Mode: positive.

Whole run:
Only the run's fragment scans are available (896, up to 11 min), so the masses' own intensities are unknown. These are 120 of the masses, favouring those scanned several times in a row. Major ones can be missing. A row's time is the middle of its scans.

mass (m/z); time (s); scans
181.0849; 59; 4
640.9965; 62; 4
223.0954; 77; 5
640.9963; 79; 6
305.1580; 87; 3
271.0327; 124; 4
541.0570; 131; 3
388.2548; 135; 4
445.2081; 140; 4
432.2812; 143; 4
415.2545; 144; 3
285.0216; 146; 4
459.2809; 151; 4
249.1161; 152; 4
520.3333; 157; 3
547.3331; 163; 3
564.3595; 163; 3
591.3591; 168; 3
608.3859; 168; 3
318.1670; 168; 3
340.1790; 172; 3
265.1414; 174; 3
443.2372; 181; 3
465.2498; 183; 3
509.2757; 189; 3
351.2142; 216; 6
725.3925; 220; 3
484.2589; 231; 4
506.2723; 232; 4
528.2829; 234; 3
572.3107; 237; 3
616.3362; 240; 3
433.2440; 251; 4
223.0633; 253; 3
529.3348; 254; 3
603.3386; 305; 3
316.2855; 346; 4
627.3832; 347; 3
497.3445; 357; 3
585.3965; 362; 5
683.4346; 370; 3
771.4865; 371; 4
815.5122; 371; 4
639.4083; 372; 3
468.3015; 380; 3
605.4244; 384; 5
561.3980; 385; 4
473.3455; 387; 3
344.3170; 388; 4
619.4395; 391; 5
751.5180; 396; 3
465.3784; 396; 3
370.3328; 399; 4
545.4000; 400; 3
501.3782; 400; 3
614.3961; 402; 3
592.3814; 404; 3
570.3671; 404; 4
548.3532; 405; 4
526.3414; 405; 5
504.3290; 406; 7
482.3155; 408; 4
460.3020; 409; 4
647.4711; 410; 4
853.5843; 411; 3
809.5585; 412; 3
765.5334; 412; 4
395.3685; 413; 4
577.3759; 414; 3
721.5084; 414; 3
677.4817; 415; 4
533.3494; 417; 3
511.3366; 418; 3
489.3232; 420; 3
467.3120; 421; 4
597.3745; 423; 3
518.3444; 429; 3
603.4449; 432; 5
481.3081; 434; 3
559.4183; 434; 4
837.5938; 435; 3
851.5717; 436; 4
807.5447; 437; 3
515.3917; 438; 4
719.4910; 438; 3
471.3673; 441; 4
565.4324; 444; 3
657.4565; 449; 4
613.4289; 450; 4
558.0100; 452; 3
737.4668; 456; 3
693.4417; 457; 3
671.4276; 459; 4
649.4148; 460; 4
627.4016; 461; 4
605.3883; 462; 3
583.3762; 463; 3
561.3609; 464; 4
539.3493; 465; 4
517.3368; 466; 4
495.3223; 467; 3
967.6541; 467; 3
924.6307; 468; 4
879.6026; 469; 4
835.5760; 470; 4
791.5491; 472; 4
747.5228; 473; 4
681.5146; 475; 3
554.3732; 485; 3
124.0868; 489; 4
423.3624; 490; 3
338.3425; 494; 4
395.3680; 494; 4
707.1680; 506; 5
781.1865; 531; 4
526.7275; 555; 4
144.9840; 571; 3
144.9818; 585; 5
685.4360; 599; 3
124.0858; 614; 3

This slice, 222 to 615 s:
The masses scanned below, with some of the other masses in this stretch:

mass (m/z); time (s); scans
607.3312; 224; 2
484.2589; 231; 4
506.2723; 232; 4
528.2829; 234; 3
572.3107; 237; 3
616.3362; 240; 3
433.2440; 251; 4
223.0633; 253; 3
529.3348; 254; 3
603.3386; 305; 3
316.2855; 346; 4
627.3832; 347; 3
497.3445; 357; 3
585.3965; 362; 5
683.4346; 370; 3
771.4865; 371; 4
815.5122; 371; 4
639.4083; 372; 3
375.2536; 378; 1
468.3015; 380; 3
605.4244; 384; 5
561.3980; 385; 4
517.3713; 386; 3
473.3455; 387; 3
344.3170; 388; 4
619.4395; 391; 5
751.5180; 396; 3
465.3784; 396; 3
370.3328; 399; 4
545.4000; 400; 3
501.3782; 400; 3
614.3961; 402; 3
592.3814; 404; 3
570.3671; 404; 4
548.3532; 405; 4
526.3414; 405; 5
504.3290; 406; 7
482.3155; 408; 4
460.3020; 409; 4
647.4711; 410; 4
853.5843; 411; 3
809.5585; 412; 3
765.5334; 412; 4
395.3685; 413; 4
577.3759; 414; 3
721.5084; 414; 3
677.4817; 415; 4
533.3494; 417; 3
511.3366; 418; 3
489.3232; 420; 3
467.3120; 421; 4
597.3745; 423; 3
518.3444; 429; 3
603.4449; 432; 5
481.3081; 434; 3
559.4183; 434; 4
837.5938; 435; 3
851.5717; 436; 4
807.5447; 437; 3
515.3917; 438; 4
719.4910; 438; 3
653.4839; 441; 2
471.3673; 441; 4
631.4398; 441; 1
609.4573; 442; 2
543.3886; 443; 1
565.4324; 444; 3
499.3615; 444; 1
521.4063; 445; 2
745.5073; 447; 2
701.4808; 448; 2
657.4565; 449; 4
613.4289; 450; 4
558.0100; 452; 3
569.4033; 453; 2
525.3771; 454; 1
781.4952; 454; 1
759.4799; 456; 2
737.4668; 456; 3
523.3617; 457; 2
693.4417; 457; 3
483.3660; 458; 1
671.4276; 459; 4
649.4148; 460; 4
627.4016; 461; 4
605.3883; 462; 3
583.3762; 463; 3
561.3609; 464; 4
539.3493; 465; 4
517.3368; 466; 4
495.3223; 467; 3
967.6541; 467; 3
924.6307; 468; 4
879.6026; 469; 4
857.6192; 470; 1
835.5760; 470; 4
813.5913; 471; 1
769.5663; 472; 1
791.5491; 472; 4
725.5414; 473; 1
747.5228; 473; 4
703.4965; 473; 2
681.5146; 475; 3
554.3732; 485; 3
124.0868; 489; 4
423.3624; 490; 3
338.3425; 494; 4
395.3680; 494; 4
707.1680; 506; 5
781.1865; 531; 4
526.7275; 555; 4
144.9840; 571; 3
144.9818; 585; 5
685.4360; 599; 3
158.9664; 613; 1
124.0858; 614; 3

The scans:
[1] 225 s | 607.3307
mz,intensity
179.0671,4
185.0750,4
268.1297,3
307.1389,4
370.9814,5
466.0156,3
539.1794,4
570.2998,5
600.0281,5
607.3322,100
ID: Composition C27H52NaO13+; not identified further. This ion alone may not settle the call.

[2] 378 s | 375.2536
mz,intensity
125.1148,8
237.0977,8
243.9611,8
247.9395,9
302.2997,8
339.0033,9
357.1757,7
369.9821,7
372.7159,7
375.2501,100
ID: Best ion formula, uncertain: C23H35O4+.

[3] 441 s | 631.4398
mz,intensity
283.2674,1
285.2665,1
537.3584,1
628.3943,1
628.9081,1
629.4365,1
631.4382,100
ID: Best ion formula, uncertain: C32H64NaO10+. This scan alone may not settle the call.

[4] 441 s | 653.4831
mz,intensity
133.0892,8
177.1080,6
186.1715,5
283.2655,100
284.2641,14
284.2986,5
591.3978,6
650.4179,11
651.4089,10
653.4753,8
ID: Best ion formula, uncertain: C34H69O11+.

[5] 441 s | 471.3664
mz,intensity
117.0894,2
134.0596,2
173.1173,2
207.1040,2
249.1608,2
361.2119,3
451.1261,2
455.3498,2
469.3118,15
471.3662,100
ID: Best ion formula, uncertain: C27H51O6+. This scan alone may not settle the call.

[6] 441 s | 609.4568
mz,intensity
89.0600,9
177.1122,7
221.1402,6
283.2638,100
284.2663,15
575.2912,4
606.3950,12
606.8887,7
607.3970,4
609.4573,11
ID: Best ion formula, uncertain: C32H65O10+. This scan alone may not settle the call. Confidence 0.74.
Peak formulas, by exact mass:
  609.4573 precursor
  283.2638 C18H35O2+
  177.1122 C8H17O4+
  89.0600 C4H9O2+

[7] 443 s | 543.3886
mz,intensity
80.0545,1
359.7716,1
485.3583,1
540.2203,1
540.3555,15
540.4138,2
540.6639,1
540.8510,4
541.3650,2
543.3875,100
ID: Best ion formula, uncertain: C28H56NaO8+. This ion alone may not settle the call.

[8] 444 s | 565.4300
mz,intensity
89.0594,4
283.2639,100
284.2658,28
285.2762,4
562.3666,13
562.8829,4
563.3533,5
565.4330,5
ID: Best ion formula, uncertain: C30H61O9+. This scan alone may not settle the call. Confidence 0.76.
Peak formulas, by exact mass:
  565.4330 precursor
  283.2639 C18H35O2+
  89.0594 C4H9O2+

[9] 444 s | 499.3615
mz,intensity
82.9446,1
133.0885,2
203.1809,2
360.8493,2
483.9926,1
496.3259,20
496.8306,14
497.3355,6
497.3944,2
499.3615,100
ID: Best ion formula, uncertain: C26H52NaO7+. This ion alone may not settle the call.

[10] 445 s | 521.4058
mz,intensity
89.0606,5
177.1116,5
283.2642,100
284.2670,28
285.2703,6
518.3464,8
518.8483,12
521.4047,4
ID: Best ion formula, uncertain: C28H57O8+. This scan alone may not settle the call.

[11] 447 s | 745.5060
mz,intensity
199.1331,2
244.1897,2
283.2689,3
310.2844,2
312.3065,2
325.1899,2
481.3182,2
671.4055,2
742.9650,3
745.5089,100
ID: Composition C38H74NaO12+; not identified further. This scan alone may not settle the call.

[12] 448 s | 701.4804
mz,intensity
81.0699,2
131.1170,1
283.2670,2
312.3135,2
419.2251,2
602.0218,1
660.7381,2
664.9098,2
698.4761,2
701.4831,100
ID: Best ion formula, uncertain: C36H70NaO11+. This scan alone may not settle the call.

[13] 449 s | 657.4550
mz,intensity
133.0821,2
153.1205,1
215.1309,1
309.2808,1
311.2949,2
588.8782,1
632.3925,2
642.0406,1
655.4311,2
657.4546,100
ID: Best ion formula, uncertain: C34H66NaO10+. This scan alone may not settle the call.

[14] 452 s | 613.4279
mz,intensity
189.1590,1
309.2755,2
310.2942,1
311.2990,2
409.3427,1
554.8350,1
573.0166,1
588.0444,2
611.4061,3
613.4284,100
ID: Best ion formula, uncertain: C32H62NaO9+. This scan alone may not settle the call.

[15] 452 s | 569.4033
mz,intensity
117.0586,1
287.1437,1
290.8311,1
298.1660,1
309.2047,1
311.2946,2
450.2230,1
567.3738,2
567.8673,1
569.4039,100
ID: Best ion formula, uncertain: C30H58NaO8+. This scan alone may not settle the call.

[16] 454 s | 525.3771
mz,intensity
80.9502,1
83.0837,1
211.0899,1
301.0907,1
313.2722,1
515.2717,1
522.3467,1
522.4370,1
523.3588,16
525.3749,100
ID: Best ion formula, uncertain: C28H54NaO7+. This scan alone may not settle the call.

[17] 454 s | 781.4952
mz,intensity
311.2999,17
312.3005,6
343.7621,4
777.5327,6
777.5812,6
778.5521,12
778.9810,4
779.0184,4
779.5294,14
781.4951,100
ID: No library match. No formula scored well.

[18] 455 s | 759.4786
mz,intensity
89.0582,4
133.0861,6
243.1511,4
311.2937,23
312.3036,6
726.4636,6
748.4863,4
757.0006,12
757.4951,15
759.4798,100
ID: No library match. No formula scored well. Fragments with one fitting formula: 133.0861 C6H13O3+.

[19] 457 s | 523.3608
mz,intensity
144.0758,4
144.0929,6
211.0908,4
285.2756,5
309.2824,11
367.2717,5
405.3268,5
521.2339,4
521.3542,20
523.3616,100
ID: Best ion formula, uncertain: C28H52NaO7+. This scan alone may not settle the call.

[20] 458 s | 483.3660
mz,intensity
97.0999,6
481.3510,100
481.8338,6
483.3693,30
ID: Best ion formula, uncertain: C28H51O6+. This scan alone may not settle the call.

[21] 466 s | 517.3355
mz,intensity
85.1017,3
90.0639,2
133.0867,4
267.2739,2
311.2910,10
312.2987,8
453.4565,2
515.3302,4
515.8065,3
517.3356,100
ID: Best ion formula, uncertain: C27H49O9+. This scan alone may not settle the call.

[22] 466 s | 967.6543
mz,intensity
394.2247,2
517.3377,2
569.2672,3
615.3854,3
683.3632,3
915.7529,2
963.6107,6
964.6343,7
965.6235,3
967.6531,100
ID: Best ion formula, uncertain: C48H96NaO17+. This ion alone may not settle the call.

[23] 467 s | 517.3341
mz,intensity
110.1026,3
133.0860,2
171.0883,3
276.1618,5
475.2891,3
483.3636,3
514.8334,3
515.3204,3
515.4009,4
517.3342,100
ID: Best ion formula, uncertain: C27H49O9+. This scan alone may not settle the call.

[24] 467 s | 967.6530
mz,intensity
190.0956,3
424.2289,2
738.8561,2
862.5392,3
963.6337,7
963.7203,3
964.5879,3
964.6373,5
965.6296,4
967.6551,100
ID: Best ion formula, uncertain: C48H96NaO17+. This ion alone may not settle the call.

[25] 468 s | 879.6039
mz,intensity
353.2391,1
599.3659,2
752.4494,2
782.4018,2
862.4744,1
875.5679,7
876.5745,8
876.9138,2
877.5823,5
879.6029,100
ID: Best ion formula, uncertain: C44H88NaO15+. This ion alone may not settle the call.

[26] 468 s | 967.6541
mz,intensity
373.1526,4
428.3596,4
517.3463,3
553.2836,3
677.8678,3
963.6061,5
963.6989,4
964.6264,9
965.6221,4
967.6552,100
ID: Best ion formula, uncertain: C48H96NaO17+. This ion alone may not settle the call.

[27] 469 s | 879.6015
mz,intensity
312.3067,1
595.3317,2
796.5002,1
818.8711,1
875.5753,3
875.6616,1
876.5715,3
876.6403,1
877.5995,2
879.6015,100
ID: Best ion formula, uncertain: C44H88NaO15+. This ion alone may not settle the call.

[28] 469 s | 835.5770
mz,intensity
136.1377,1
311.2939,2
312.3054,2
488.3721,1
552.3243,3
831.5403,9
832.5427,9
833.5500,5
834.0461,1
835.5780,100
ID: Best ion formula, uncertain: C42H84NaO14+. This ion alone may not settle the call.

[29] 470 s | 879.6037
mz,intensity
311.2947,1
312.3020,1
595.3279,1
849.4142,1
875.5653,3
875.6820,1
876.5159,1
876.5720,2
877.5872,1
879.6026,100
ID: Best ion formula, uncertain: C44H88NaO15+. This ion alone may not settle the call.

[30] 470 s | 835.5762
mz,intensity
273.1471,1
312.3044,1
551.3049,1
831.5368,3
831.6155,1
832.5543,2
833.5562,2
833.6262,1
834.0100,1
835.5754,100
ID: Best ion formula, uncertain: C42H84NaO14+. This ion alone may not settle the call.

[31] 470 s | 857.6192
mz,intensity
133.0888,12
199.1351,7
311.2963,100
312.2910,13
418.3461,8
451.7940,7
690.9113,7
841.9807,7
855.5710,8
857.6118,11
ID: Best ion formula, uncertain: C44H89O15+. This scan alone may not settle the call.

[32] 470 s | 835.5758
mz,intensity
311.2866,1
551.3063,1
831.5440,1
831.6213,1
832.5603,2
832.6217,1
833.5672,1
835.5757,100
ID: Composition C42H84NaO14+; not identified further. This ion alone may not settle the call.

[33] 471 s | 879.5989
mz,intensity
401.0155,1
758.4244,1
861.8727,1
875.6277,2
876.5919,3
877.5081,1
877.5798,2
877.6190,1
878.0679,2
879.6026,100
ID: Best ion formula, uncertain: C44H88NaO15+. This ion alone may not settle the call.

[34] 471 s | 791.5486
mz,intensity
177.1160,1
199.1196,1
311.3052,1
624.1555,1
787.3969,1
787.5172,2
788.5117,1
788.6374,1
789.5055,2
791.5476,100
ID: Composition C40H80NaO13+; not identified further. This ion alone may not settle the call.

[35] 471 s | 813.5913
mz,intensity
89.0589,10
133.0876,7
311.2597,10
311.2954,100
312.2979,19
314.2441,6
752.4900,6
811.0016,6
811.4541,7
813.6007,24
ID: Best ion formula, uncertain: C42H85O14+. This scan alone may not settle the call.

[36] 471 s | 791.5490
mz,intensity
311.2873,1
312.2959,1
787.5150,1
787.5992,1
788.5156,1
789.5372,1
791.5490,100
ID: Composition C40H80NaO13+; not identified further. This ion alone may not settle the call.

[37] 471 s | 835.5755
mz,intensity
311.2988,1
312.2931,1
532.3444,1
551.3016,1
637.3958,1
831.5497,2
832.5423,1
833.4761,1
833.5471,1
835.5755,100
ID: Best ion formula, uncertain: C42H84NaO14+. This ion alone may not settle the call.

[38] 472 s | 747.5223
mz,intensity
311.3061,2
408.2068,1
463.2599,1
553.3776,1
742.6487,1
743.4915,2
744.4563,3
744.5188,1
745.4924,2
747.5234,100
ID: Best ion formula, uncertain: C38H76NaO12+. This scan alone may not settle the call.

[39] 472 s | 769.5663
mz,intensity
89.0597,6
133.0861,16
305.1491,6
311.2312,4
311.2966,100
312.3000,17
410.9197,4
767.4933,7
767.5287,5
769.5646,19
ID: Best ion formula, uncertain: C40H81O13+.

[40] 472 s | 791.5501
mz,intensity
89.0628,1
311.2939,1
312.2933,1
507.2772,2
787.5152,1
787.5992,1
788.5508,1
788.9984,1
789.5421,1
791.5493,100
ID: Best ion formula, uncertain: C41H80N2O10P+. This scan alone may not settle the call.

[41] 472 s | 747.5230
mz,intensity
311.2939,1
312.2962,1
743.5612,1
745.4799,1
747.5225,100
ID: Best ion formula, uncertain: C38H76NaO12+. This scan alone may not settle the call.

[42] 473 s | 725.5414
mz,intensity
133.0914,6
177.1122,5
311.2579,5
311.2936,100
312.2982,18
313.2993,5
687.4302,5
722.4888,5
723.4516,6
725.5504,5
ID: Best ion formula, uncertain: C38H77O12+. This ion alone may not settle the call. Confidence 0.74.
Peak formulas, by exact mass:
  311.2936 C20H39O2+
  311.2579 C19H35O3+
  177.1122 C8H17O4+

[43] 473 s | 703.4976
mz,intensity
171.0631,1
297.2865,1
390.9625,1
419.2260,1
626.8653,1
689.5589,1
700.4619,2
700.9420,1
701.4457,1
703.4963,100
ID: Best ion formula, uncertain: C36H72NaO11+. This scan alone may not settle the call.

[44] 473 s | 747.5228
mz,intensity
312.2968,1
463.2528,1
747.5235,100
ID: Best ion formula, uncertain: C38H76NaO12+. This scan alone may not settle the call.

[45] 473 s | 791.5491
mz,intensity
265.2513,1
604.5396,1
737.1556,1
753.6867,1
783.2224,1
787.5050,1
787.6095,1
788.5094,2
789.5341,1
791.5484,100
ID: Composition C40H80NaO13+; not identified further. This ion alone may not settle the call.

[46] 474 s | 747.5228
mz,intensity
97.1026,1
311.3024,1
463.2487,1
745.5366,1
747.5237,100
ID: Likely formula C38H76O12 ([M+Na]+, ion C38H76NaO12+).

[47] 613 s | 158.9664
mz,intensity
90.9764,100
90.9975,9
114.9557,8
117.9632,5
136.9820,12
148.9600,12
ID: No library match. Tentative formulas, best first: C5H4O2PS+ 0.08.

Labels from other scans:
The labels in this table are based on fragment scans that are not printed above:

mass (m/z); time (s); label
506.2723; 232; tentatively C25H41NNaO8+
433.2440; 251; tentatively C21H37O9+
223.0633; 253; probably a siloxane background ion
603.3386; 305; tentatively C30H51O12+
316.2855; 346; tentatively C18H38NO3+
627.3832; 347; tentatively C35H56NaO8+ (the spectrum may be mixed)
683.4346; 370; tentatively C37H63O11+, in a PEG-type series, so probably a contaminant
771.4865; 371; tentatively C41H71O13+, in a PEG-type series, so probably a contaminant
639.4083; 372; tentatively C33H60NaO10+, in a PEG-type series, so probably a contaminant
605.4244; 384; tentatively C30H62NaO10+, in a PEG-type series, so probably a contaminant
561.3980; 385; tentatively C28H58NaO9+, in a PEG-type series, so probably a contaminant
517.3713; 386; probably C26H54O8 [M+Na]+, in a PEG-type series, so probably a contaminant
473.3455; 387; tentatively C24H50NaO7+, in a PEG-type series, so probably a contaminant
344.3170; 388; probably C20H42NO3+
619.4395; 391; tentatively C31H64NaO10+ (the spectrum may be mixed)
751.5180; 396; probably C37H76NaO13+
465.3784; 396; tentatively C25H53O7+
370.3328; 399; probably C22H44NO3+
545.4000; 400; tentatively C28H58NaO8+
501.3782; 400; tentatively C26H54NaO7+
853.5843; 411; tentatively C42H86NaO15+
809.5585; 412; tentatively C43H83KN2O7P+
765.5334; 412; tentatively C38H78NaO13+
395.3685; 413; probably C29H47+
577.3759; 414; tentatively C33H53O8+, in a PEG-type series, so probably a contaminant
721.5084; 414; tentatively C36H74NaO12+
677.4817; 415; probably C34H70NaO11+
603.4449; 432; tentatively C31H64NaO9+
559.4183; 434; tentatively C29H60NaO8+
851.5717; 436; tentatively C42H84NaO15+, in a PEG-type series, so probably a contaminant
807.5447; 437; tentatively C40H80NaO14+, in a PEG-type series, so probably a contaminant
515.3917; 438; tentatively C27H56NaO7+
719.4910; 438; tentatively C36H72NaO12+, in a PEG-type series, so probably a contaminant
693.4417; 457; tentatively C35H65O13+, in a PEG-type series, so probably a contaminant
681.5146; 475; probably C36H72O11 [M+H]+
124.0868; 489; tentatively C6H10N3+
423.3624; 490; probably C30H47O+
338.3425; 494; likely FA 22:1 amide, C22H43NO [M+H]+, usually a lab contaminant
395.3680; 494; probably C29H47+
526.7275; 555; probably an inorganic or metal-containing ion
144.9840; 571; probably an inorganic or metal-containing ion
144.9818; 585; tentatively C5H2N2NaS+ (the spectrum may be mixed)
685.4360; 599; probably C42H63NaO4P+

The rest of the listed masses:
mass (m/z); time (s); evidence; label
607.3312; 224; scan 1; probably C27H52NaO13+
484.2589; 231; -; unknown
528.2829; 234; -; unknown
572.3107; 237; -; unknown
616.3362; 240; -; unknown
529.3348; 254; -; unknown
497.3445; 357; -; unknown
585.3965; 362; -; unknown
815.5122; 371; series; likely a PEG-type polymer or detergent, in a series 44.026 Da apart in neutral mass
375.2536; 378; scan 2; tentatively C23H35O4+
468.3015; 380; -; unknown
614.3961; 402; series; likely a PEG-type polymer or detergent, in a series 44.026 Da apart in neutral mass
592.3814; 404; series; likely a PEG-type polymer or detergent, in a series 44.026 Da apart in neutral mass
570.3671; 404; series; likely a PEG-type polymer or detergent, in a series 44.026 Da apart in neutral mass
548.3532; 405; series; likely a PEG-type polymer or detergent, in a series 44.026 Da apart in neutral mass
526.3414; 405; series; likely a PEG-type polymer or detergent, in a series 44.026 Da apart in neutral mass
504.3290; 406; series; likely a PEG-type polymer or detergent, in a series 44.026 Da apart in neutral mass
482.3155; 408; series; likely a PEG-type polymer or detergent, in a series 44.026 Da apart in neutral mass
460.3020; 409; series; likely a PEG-type polymer or detergent, in a series 44.026 Da apart in neutral mass
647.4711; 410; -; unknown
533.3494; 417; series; likely a PEG-type polymer or detergent, in a series 44.026 Da apart in neutral mass
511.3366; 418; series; likely a PEG-type polymer or detergent, in a series 44.026 Da apart in neutral mass
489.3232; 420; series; likely a PEG-type polymer or detergent, in a series 44.026 Da apart in neutral mass
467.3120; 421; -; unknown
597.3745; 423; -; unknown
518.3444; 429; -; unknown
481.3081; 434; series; likely a PEG-type polymer or detergent, in a series 44.026 Da apart in neutral mass
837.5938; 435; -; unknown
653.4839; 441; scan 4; tentatively C34H69O11+, in a PEG-type series, so probably a contaminant
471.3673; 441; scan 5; tentatively C27H51O6+
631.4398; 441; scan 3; tentatively C32H64NaO10+
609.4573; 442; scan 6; tentatively C32H65O10+, in a PEG-type series, so probably a contaminant
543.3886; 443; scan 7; tentatively C28H56NaO8+
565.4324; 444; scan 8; tentatively C30H61O9+, in a PEG-type series, so probably a contaminant
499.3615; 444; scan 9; tentatively C26H52NaO7+
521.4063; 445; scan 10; tentatively C28H57O8+, in a PEG-type series, so probably a contaminant
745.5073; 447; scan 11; probably C38H74NaO12+, in a PEG-type series, so probably a contaminant
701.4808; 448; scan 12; tentatively C36H70NaO11+, in a PEG-type series, so probably a contaminant
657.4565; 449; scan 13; tentatively C34H66NaO10+, in a PEG-type series, so probably a contaminant
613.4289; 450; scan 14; tentatively C32H62NaO9+, in a PEG-type series, so probably a contaminant
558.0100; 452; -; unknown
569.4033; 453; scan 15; tentatively C30H58NaO8+, in a PEG-type series, so probably a contaminant
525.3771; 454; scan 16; tentatively C28H54NaO7+, in a PEG-type series, so probably a contaminant
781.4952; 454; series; likely a PEG-type polymer or detergent, in a series 44.026 Da apart in neutral mass
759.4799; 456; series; likely a PEG-type polymer or detergent, in a series 44.026 Da apart in neutral mass
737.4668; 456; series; likely a PEG-type polymer or detergent, in a series 44.026 Da apart in neutral mass
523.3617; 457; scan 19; tentatively C28H52NaO7+
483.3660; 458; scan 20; tentatively C28H51O6+
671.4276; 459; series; likely a PEG-type polymer or detergent, in a series 44.026 Da apart in neutral mass
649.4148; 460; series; likely a PEG-type polymer or detergent, in a series 44.026 Da apart in neutral mass
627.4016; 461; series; likely a PEG-type polymer or detergent, in a series 44.026 Da apart in neutral mass
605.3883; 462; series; likely a PEG-type polymer or detergent, in a series 44.026 Da apart in neutral mass
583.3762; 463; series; likely a PEG-type polymer or detergent, in a series 44.026 Da apart in neutral mass
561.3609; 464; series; likely a PEG-type polymer or detergent, in a series 44.026 Da apart in neutral mass
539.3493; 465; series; likely a PEG-type polymer or detergent, in a series 44.026 Da apart in neutral mass
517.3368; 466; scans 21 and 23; tentatively C27H49O9+, in a PEG-type series, so probably a contaminant
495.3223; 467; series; likely a PEG-type polymer or detergent, in a series 44.026 Da apart in neutral mass
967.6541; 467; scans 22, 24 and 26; tentatively C48H96NaO17+
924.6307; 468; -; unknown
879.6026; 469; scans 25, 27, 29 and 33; tentatively C44H88NaO15+
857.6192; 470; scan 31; tentatively C44H89O15+
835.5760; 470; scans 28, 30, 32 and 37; tentatively C42H84NaO14+
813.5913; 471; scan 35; tentatively C42H85O14+
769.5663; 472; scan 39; tentatively C40H81O13+
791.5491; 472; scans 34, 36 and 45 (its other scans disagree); probably C40H80NaO13+
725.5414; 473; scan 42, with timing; probably [M+H]+ of the molecule that gives 747.5228 (C38H76O12)
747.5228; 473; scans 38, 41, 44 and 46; probably C38H76O12 [M+Na]+
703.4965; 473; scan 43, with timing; probably [M+Na]+ of the molecule that gives 681.5146 (C36H72O11)
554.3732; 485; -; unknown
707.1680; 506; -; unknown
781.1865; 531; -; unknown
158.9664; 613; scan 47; unknown
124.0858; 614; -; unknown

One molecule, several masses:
- At 473 s, 2 masses probably come from one molecule, C38H76O12: 747.5228 [M+Na]+ and 725.5414 [M+H]+.
- At 475 s, 2 masses probably come from one molecule, C36H72O11: 681.5146 [M+H]+ and 703.4965 [M+Na]+.